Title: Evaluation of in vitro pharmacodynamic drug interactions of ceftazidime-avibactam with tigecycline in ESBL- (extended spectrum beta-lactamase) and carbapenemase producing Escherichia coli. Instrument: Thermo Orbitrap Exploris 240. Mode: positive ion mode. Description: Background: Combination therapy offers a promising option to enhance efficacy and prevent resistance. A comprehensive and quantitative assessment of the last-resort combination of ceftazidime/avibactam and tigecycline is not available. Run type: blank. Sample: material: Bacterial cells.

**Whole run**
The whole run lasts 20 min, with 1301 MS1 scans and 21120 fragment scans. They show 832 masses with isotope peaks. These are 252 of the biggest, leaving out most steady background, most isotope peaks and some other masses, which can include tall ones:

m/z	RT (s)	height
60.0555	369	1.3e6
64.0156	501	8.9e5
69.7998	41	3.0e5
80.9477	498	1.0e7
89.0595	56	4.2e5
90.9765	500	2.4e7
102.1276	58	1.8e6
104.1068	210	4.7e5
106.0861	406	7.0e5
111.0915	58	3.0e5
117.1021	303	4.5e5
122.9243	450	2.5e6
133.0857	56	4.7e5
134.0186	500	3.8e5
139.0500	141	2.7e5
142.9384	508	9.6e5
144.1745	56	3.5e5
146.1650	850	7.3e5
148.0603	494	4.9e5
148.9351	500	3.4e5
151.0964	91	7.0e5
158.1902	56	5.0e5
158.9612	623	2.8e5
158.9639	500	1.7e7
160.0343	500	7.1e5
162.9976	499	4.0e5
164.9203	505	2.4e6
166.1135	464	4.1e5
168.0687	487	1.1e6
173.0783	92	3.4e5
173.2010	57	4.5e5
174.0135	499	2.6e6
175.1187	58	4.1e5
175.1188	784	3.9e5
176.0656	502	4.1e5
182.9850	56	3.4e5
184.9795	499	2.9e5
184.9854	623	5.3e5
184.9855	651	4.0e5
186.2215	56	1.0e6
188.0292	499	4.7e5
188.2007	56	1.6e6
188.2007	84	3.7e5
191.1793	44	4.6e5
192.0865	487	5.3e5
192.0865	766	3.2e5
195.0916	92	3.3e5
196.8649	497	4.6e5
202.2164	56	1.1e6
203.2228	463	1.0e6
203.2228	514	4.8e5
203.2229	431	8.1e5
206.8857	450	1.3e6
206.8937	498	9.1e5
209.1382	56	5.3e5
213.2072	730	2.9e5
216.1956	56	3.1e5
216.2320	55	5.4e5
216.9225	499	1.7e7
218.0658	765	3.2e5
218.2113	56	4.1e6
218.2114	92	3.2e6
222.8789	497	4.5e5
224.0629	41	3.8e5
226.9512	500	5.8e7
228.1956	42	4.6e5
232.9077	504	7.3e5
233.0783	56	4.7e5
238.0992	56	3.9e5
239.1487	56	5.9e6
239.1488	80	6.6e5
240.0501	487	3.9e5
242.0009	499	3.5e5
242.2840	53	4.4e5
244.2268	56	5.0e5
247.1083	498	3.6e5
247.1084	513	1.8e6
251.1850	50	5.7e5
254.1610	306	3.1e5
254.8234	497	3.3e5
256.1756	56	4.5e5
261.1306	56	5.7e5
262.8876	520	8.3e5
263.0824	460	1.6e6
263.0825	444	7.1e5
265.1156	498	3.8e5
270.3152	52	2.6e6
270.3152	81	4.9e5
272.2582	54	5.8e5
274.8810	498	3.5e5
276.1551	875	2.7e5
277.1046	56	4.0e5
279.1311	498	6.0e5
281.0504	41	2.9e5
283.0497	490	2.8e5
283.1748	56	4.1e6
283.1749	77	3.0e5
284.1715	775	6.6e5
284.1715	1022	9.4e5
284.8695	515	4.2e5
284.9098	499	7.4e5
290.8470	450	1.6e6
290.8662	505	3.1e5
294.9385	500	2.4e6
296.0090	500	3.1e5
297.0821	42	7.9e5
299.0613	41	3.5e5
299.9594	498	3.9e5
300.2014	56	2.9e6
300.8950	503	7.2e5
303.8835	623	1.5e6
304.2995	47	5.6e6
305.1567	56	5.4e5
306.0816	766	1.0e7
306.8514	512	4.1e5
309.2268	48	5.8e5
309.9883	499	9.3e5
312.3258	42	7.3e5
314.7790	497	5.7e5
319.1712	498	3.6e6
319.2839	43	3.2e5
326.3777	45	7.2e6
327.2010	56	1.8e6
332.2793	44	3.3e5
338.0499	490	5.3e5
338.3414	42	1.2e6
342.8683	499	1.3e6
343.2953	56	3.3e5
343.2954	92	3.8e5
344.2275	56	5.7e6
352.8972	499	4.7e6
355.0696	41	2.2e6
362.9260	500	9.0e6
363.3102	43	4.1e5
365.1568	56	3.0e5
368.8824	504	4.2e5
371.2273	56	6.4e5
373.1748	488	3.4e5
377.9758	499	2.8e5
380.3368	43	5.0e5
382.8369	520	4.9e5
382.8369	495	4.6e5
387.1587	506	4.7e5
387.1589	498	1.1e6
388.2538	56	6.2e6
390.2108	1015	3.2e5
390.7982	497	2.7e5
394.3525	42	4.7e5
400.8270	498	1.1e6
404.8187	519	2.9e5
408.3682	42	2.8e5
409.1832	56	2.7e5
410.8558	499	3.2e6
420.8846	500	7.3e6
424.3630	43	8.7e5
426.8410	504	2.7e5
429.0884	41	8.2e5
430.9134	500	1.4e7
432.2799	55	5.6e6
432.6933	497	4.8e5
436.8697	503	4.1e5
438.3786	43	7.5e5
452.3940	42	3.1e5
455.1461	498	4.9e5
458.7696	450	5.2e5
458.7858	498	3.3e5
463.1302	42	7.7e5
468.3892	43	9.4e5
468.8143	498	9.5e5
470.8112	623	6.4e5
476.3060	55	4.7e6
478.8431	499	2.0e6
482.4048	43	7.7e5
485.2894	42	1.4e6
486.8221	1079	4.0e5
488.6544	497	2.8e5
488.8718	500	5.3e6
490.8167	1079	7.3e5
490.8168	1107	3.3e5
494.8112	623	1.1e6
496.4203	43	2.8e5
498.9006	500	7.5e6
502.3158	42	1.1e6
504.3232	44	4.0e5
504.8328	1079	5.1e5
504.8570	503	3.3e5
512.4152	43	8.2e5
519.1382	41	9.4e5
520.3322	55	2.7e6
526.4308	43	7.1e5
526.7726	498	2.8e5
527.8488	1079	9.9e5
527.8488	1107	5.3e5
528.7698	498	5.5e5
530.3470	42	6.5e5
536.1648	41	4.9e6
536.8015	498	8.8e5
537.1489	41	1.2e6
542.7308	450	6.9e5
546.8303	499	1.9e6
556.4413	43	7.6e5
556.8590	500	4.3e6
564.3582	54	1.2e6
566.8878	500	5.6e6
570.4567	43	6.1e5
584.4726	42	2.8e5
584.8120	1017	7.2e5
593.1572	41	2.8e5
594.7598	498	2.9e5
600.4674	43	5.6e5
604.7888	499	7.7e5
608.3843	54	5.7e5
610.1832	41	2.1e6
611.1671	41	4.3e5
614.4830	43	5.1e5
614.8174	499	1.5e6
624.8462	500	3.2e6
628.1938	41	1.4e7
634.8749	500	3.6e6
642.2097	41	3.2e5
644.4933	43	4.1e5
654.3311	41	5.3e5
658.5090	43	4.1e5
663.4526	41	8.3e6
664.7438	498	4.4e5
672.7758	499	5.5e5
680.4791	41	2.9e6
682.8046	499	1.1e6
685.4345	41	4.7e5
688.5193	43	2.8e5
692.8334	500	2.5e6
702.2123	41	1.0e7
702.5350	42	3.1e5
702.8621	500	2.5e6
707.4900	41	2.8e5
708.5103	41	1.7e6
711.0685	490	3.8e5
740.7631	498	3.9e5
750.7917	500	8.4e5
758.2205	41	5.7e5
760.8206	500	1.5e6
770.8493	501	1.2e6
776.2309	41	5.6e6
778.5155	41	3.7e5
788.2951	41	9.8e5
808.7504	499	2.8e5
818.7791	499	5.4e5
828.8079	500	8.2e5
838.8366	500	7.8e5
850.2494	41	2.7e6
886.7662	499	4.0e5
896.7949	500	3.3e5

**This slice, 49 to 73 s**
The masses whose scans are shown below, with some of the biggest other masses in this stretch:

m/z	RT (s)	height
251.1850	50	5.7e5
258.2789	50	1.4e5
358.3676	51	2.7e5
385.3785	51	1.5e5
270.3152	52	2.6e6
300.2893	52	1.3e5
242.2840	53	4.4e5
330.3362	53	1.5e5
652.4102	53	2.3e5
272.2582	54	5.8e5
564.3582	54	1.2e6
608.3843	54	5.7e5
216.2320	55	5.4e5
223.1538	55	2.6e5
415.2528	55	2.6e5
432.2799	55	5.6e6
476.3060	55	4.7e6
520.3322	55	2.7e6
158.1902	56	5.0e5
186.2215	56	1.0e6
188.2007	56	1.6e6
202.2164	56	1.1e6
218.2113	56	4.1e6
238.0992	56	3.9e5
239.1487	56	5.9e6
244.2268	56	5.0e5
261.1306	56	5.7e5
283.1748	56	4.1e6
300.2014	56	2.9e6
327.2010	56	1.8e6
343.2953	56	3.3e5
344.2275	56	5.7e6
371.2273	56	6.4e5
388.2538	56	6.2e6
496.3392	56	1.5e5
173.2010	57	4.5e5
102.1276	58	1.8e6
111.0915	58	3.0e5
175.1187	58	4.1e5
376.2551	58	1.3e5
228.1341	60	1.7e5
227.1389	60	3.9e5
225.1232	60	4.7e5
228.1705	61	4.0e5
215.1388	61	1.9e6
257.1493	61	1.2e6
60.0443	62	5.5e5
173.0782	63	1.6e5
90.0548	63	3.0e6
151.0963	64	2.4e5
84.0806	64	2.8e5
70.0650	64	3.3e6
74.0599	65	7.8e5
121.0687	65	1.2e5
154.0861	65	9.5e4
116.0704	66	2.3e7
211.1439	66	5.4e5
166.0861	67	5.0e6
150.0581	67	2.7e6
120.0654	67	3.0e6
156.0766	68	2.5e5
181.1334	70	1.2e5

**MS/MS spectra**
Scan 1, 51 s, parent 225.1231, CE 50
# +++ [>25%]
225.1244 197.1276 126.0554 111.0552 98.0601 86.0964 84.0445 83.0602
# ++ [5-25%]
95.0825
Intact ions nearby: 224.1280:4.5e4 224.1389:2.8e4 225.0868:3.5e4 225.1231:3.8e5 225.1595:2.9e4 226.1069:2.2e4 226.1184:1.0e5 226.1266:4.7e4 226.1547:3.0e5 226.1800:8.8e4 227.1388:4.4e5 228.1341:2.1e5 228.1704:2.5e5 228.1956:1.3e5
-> Ion formula C11H17N2O3+; adduct and structure open.
Annotated peaks:
- 83.0602: C4H7N2+
- 84.0445: C4H6NO+
- 86.0964: C5H12N+
- 98.0601: C5H8NO+
- 111.0552: C5H7N2O+
- 126.0554: C6H8NO2+
- 197.1276: C10H17N2O2+
- 225.1244: precursor

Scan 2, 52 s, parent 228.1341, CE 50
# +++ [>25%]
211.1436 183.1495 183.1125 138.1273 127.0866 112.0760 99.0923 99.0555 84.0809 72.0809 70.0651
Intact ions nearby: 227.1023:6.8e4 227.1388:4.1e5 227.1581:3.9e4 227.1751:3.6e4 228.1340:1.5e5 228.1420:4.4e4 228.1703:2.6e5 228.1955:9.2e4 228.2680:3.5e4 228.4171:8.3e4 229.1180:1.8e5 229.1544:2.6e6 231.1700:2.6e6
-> Ion formula C10H18N3O3+; adduct and structure open. Another ion of the same compound would help confirm this.
Annotated peaks:
- 70.0651: C4H8N+
- 72.0809: C4H10N+
- 84.0809: C5H10N+
- 99.0555: C4H7N2O+
- 99.0923: C5H11N2+
- 112.0760: C6H10NO+
- 127.0866: C6H11N2O+
- 138.1273: C9H16N+
- 183.1125: C9H15N2O2+

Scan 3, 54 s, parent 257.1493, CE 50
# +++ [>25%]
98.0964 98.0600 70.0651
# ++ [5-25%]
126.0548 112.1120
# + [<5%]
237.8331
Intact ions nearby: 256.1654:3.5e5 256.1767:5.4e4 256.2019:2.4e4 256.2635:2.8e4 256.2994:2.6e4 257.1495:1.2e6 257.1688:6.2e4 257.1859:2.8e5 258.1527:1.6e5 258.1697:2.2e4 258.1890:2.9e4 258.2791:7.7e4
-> Ion formula C12H21N2O4+; adduct and structure open. Likely class: Carboxylic acids and derivatives.
Structure candidates for C12H20N2O4 [M+H]+, most likely first:
- CCC(C)C(NC(=O)C1CCCN1C=O)C(=O)O (in silico), p=0.06
- CC(C)CC(NC(=O)C1CCCN1C=O)C(=O)O (in silico), p=0.04
- none of these, p=0.90
Annotated peaks:
- 70.0651: C4H8N+
- 98.0600: C5H8NO+
- 98.0964: C6H12N+
- 112.1120: C7H14N+
- 126.0548: C6H8NO2+

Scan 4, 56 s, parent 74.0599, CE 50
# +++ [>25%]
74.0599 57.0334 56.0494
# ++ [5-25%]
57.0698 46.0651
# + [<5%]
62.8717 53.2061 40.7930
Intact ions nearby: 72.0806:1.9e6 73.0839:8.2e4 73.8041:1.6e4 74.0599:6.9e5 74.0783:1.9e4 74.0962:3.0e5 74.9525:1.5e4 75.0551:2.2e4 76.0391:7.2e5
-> C3H8NO+; most likely C3H7NO as [M+H]+. No structure assigned.
Structure candidates for C3H7NO [M+H]+, most likely first:
- Aminoacetone, CC(=O)CN, p=0.39
- Propanamide, CCC(N)=O, p=0.09
- 2-aminoprop-2-en-1-ol, C=C(N)CO, p=0.03
- none of these, p=0.49
Annotated peaks:
- 46.0651: C2H8N+
- 56.0494: C3H6N+
- 57.0334: C3H5O+
- 74.0599: precursor

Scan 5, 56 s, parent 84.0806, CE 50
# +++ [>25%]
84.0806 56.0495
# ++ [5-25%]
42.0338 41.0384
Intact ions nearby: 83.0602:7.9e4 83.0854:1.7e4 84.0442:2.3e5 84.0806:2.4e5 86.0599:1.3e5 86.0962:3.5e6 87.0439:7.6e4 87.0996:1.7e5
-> Ion formula C5H10N+; adduct and structure open.
Structure candidates for C5H9N [M+H]+, most likely first:
- 1-Piperideine, C1=NCCCC1, p=0.05
- Pentanenitrile, CCCCC#N, p=0.05
- none of these, p=0.90
Annotated peaks:
- 41.0384: C3H5+
- 42.0338: C2H4N+
- 56.0495: C3H6N+
- 84.0806: precursor

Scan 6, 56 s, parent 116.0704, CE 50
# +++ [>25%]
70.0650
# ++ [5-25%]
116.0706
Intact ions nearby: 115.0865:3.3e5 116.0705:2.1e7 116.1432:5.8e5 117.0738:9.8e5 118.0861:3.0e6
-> [M+H]+ of C5H9NO2; a weak lead is Proline, O=C(O)C1CCCN1 or something close to it. Likely class: Carboxylic acids and derivatives.
Structure candidates for C5H9NO2 [M+H]+, most likely first:
- Proline, O=C(O)C1CCCN1, p=0.45
- none of these, p=0.55
Annotated peaks:
- 70.0650: C4H8N+
- 116.0706: precursor

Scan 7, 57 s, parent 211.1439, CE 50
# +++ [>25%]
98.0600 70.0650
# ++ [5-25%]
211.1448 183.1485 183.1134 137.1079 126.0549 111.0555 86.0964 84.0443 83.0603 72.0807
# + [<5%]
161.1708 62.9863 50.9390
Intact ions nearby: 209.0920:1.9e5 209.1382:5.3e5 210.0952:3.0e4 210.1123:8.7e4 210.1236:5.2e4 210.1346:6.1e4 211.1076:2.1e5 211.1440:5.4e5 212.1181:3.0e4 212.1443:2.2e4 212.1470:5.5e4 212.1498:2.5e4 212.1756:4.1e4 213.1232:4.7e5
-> Ion formula C11H19N2O2+; adduct and structure open. Likely class: Carboxylic acids and derivatives.
Annotated peaks:
- 70.0650: C4H8N+
- 72.0807: C4H10N+
- 83.0603: C4H7N2+
- 84.0443: C4H6NO+
- 86.0964: C5H12N+
- 98.0600: C5H8NO+
- 111.0555: C5H7N2O+
- 126.0549: C6H8NO2+
- 137.1079: C8H13N2+
- 183.1134: C9H15N2O2+
- 183.1485: C10H19N2O+
- 211.1448: precursor

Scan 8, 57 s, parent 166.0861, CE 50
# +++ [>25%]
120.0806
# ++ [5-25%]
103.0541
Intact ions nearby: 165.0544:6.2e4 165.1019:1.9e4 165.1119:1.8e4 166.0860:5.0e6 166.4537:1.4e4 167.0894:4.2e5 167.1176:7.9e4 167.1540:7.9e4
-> [M+H]+, C9H11NO2, NC(Cc1ccccc1)C(=O)O, Phenylalanine [level 2] Isomers are not excluded. Compound class: Organic acids and derivatives / Carboxylic acids and derivatives.
Annotated peaks:
- 103.0541: C8H7+
- 120.0806: C8H10N+

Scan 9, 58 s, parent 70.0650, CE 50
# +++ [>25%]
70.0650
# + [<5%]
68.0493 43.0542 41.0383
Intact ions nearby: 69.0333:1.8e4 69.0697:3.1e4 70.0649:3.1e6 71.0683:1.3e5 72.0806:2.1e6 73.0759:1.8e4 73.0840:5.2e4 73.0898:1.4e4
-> Ion formula C4H8N+; adduct and structure open.
Annotated peaks:
- 41.0383: C3H5+
- 43.0542: C3H7+
- 70.0650: precursor

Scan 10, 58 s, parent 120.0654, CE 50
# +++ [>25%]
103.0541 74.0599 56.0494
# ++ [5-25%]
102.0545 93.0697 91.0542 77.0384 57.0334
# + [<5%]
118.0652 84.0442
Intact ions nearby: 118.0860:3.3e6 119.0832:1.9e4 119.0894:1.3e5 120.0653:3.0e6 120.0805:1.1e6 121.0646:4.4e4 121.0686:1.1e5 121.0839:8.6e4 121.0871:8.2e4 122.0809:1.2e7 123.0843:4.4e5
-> Ion formula C4H10NO3+; adduct and structure open. Likely class: Carboxylic acids and derivatives.
Annotated peaks:
- 56.0494: C3H6N+
- 57.0334: C3H5O+
- 74.0599: C3H8NO+
- 102.0545: C4H8NO2+

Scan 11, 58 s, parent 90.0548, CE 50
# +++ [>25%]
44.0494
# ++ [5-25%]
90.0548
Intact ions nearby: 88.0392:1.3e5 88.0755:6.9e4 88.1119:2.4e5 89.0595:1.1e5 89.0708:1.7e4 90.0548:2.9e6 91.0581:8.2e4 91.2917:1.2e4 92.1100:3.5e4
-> Tentatively Alanine, CC(N)C(=O)O (C3H7NO2, [M+H]+). Likely class: Carboxylic acids and derivatives.
Structure candidates for C3H7NO2 [M+H]+, most likely first:
- Alanine, CC(N)C(=O)O, p=0.51
- Sarcosine, CNCC(=O)O, p=0.13
- none of these, p=0.36
Annotated peaks:
- 44.0494: C2H6N+
- 90.0548: precursor

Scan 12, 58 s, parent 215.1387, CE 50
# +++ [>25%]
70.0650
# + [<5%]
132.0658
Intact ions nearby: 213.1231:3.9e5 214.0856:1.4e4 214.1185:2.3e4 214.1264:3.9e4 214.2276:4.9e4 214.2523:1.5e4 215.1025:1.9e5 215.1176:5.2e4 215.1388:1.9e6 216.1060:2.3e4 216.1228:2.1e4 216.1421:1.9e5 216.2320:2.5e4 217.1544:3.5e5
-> [M+H]+ of C10H18N2O3; probably H-Pro-Val-OH, CC(C)C(NC(=O)C1CCCN1)C(=O)O or a near isomer. Likely class: Carboxylic acids and derivatives.
Annotated peaks:
- 70.0650: C4H8N+

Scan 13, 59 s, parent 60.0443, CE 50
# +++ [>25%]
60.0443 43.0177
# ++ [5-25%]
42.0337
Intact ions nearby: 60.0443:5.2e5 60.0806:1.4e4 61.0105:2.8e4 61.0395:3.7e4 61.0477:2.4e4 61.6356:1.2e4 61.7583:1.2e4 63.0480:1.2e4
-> Ion formula C2H6NO+; adduct and structure open. Likely class: Carboximidic acids and derivatives. Possibly formed in the source.
Annotated peaks:
- 42.0337: C2H4N+
- 43.0177: C2H3O+
- 60.0443: precursor

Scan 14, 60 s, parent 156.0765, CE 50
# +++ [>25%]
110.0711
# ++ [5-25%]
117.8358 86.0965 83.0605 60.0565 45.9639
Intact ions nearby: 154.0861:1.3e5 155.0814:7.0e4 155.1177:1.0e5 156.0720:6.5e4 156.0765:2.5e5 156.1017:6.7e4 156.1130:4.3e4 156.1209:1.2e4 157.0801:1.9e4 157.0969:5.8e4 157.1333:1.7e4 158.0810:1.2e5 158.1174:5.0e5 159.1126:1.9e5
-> C6H10N3O2+; most likely C6H9N3O2 as [M+H]+. No structure assigned. Likely class: Carboxylic acids and derivatives.
Structure candidates for C6H9N3O2 [M+H]+, most likely first:
- histidine, NC(Cc1c[nH]cn1)C(=O)O, p=0.45
- none of these, p=0.55
Annotated peaks:
- 83.0605: C4H7N2+
- 110.0711: C5H8N3+

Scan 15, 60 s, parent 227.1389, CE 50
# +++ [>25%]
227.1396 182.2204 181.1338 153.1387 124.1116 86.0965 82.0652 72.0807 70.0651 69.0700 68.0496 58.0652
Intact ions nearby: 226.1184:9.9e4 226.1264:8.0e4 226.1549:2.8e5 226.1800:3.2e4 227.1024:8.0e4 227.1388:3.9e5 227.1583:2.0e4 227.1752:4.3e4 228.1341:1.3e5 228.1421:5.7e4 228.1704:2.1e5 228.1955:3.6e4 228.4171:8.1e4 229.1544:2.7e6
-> C11H19N2O3+; most likely C11H18N2O3 as [M+H]+. No structure assigned. Likely class: Carboxylic acids and derivatives.
Structure candidates for C11H18N2O3 [M+H]+, most likely first:
- cyclo(L-Leu-L-4-Hyp), CC(C)CC1NC(=O)C2CC(O)CN2C1=O, p=0.12
- CC(C)CC1NC(=O)C2C(O)CCN2C1=O, p=0.10
- CCC(C)C1NC(=O)C2C(O)CCN2C1=O, p=0.07
- CCC(C)C1NC(=O)C2CCC(O)N2C1=O, p=0.04
- Staphyloamide A, CCC(C)C1NC(=O)C2(O)CCCN2C1=O, p=0.04
- none of these, p=0.63
Annotated peaks:
- 58.0652: C3H8N+
- 68.0496: C4H6N+
- 69.0700: C5H9+
- 70.0651: C4H8N+
- 72.0807: C4H10N+
- 82.0652: C5H8N+
- 86.0965: C5H12N+
- 124.1116: C8H14N+
- 153.1387: C9H17N2+
- 181.1338: C10H17N2O+
- 227.1396: precursor

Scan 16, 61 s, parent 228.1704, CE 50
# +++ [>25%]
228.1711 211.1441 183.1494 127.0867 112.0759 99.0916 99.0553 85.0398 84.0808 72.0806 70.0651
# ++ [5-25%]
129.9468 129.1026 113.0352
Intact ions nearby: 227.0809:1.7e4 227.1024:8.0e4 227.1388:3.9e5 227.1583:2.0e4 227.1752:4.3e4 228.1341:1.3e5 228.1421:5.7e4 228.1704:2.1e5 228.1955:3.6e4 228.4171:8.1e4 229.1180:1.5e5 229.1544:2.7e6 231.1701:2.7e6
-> Ion formula C11H22N3O2+; adduct and structure open.
Structure candidates for C11H21N3O2 [M+H]+, most likely first:
- 3-(4-aminobutyl)-6-propan-2-ylpiperazine-2,5-dione, CC(C)C1NC(=O)C(CCCCN)NC1=O (in silico), p=0.10
- none of these, p=0.90
Annotated peaks:
- 70.0651: C4H8N+
- 72.0806: C4H10N+
- 84.0808: C5H10N+
- 85.0398: C3H5N2O+
- 99.0553: C4H7N2O+
- 99.0916: C5H11N2+
- 112.0759: C6H10NO+
- 113.0352: C4H5N2O2+
- 127.0867: C6H11N2O+
- 129.1026: C6H13N2O+
- 183.1494: C10H19N2O+
- 211.1441: C11H19N2O2+
- 228.1711: precursor

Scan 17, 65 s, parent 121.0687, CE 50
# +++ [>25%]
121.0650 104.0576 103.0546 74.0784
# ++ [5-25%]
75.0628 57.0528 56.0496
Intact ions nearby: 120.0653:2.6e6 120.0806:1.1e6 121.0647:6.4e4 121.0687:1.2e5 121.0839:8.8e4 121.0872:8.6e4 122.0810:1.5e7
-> Ion formula C4H10NO3+; adduct and structure open. The selected precursor is its M+1 isotope peak. The spectrum may be mixed.

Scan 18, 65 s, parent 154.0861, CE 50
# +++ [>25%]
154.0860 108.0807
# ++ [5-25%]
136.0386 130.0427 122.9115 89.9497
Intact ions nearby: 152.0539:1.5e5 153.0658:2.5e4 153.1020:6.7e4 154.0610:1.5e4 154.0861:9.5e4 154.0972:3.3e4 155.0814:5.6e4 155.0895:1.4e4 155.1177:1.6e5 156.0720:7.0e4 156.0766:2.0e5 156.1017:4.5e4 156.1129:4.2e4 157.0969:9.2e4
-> Ion formula C8H12NO2+; adduct and structure open.

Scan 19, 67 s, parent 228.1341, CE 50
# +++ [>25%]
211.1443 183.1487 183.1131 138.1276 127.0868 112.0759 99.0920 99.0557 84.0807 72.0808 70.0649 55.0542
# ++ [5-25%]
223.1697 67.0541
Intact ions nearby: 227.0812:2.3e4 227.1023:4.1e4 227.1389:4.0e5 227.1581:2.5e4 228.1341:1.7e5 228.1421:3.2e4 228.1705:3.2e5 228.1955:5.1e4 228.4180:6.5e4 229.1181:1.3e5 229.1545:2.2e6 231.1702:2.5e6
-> Ion formula C10H18N3O3+; adduct and structure open. Another ion of the same compound would help confirm this. The spectrum may be mixed.
Annotated peaks:
- 55.0542: C4H7+
- 67.0541: C5H7+
- 70.0649: C4H8N+
- 72.0808: C4H10N+
- 84.0807: C5H10N+
- 99.0557: C4H7N2O+
- 99.0920: C5H11N2+
- 112.0759: C6H10NO+
- 127.0868: C6H11N2O+
- 138.1276: C9H16N+
- 183.1131: C9H15N2O2+

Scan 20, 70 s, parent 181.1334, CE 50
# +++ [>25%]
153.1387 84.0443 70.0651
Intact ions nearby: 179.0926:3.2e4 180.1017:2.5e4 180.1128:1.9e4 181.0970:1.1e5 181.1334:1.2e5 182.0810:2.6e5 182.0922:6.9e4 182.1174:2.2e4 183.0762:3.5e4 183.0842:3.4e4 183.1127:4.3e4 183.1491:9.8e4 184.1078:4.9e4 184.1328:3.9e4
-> Ion formula C10H17N2O+; adduct and structure open.
Annotated peaks:
- 70.0651: C4H8N+
- 84.0443: C4H6NO+
- 153.1387: C9H17N2+

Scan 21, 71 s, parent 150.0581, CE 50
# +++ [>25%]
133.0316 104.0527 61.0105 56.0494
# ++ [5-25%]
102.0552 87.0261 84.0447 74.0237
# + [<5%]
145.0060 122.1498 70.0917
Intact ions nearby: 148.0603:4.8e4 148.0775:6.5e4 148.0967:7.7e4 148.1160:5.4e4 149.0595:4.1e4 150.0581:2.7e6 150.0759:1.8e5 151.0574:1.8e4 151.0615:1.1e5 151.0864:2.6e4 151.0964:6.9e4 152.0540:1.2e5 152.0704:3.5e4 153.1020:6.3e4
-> Putatively Methionine (C5H11NO2S, [M+H]+): CSCCC(N)C(=O)O. (Organic acids and derivatives / Carboxylic acids and derivatives).
Annotated peaks:
- 56.0494: C3H6N+
- 61.0105: C2H5S+
- 84.0447: C4H6NO+
- 87.0261: C4H7S+
- 102.0552: C4H8NO2+
- 104.0527: C4H10NS+
- 133.0316: C5H9O2S+

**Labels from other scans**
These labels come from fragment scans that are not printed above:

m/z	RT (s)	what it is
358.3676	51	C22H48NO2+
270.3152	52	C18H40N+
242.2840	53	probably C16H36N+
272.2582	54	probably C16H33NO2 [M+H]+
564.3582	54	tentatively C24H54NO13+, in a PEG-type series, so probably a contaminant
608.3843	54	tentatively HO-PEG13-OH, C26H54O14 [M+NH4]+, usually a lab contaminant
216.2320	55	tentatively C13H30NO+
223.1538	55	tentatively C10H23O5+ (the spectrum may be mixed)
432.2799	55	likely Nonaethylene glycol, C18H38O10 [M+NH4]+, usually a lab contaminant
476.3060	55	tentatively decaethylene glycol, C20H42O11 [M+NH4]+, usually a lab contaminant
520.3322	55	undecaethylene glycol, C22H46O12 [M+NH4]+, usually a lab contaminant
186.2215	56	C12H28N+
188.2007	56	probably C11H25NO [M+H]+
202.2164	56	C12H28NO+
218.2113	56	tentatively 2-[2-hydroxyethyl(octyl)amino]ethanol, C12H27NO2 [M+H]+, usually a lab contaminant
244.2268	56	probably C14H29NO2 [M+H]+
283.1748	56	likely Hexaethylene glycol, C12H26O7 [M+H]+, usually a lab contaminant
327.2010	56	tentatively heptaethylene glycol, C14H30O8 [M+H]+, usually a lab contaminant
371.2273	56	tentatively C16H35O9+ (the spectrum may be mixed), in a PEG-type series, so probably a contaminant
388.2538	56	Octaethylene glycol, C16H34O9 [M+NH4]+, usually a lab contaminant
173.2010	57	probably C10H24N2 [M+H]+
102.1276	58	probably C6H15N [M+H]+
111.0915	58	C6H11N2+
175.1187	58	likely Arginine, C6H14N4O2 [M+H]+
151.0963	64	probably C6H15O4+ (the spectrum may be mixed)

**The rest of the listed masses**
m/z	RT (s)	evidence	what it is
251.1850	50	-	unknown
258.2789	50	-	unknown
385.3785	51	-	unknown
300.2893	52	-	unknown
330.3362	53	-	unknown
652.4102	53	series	likely an ethoxylated polymer, one of a series with steps of C2H4O
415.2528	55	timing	probably [M+H]+ of the molecule that gives 432.2799 (likely Nonaethylene glycol), usually a lab contaminant
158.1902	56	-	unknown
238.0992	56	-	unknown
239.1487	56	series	likely an ethoxylated polymer, one of a series with steps of C2H4O
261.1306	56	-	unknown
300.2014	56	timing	probably [M+NH4]+ of the molecule that gives 283.1748 (likely Hexaethylene glycol), usually a lab contaminant
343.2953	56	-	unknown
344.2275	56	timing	probably [M+NH4]+ of the molecule that gives 327.2010 (tentatively heptaethylene glycol), usually a lab contaminant
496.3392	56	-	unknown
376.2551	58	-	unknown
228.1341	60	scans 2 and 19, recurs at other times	probably C10H18N3O3+ (perhaps background, or a peak's tail)
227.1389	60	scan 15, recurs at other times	probably C11H18N2O3 [M+H]+ (perhaps background, or a peak's tail)
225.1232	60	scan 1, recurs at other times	C11H17N2O3+ (perhaps background, or a peak's tail)
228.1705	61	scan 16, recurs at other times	C11H22N3O2+ (perhaps background, or a peak's tail)
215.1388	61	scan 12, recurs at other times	likely H-Pro-Val-OH or an isomer, C10H18N2O3 [M+H]+ (perhaps background, or a peak's tail)
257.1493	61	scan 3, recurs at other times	C12H21N2O4+ (perhaps background, or a peak's tail)
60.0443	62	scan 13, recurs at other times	C2H6NO+ (perhaps background, or a peak's tail)
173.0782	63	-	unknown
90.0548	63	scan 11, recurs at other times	tentatively Alanine, C3H7NO2 [M+H]+ (perhaps background, or a peak's tail)
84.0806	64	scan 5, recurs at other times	C5H10N+ (perhaps background, or a peak's tail)
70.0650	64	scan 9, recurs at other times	C4H8N+ (perhaps background, or a peak's tail)
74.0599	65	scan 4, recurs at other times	probably C3H7NO [M+H]+ (perhaps background, or a peak's tail)
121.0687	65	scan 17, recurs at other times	perhaps an isotope peak of C4H10NO3+ (perhaps background, or a peak's tail)
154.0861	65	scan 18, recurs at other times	probably C8H12NO2+ (perhaps background, or a peak's tail)
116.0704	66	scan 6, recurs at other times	tentatively Proline or an isomer, C5H9NO2 [M+H]+ (perhaps background, or a peak's tail)
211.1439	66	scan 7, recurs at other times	C11H19N2O2+ (perhaps background, or a peak's tail)
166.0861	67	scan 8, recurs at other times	putatively Phenylalanine, C9H11NO2 [M+H]+ (perhaps background, or a peak's tail)
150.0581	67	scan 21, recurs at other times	putatively Methionine, C5H11NO2S [M+H]+ (perhaps background, or a peak's tail)
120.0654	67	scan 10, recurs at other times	C4H10NO3+ (perhaps background, or a peak's tail)
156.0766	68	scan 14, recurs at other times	probably C6H9N3O2 [M+H]+ (perhaps background, or a peak's tail)
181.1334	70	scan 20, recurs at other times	C10H17N2O+ (perhaps background, or a peak's tail)

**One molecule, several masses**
- At 55 s, 2 masses probably come from one molecule, likely Nonaethylene glycol (C18H38O10), usually a lab contaminant: 432.2799 [M+NH4]+ and 415.2528 [M+H]+.
- At 56 s, 2 masses probably come from one molecule, likely Hexaethylene glycol (C12H26O7), usually a lab contaminant: 283.1748 [M+H]+ and 300.2014 [M+NH4]+.
- At 56 s, 2 masses probably come from one molecule, tentatively heptaethylene glycol (C14H30O8), usually a lab contaminant: 327.2010 [M+H]+ and 344.2275 [M+NH4]+.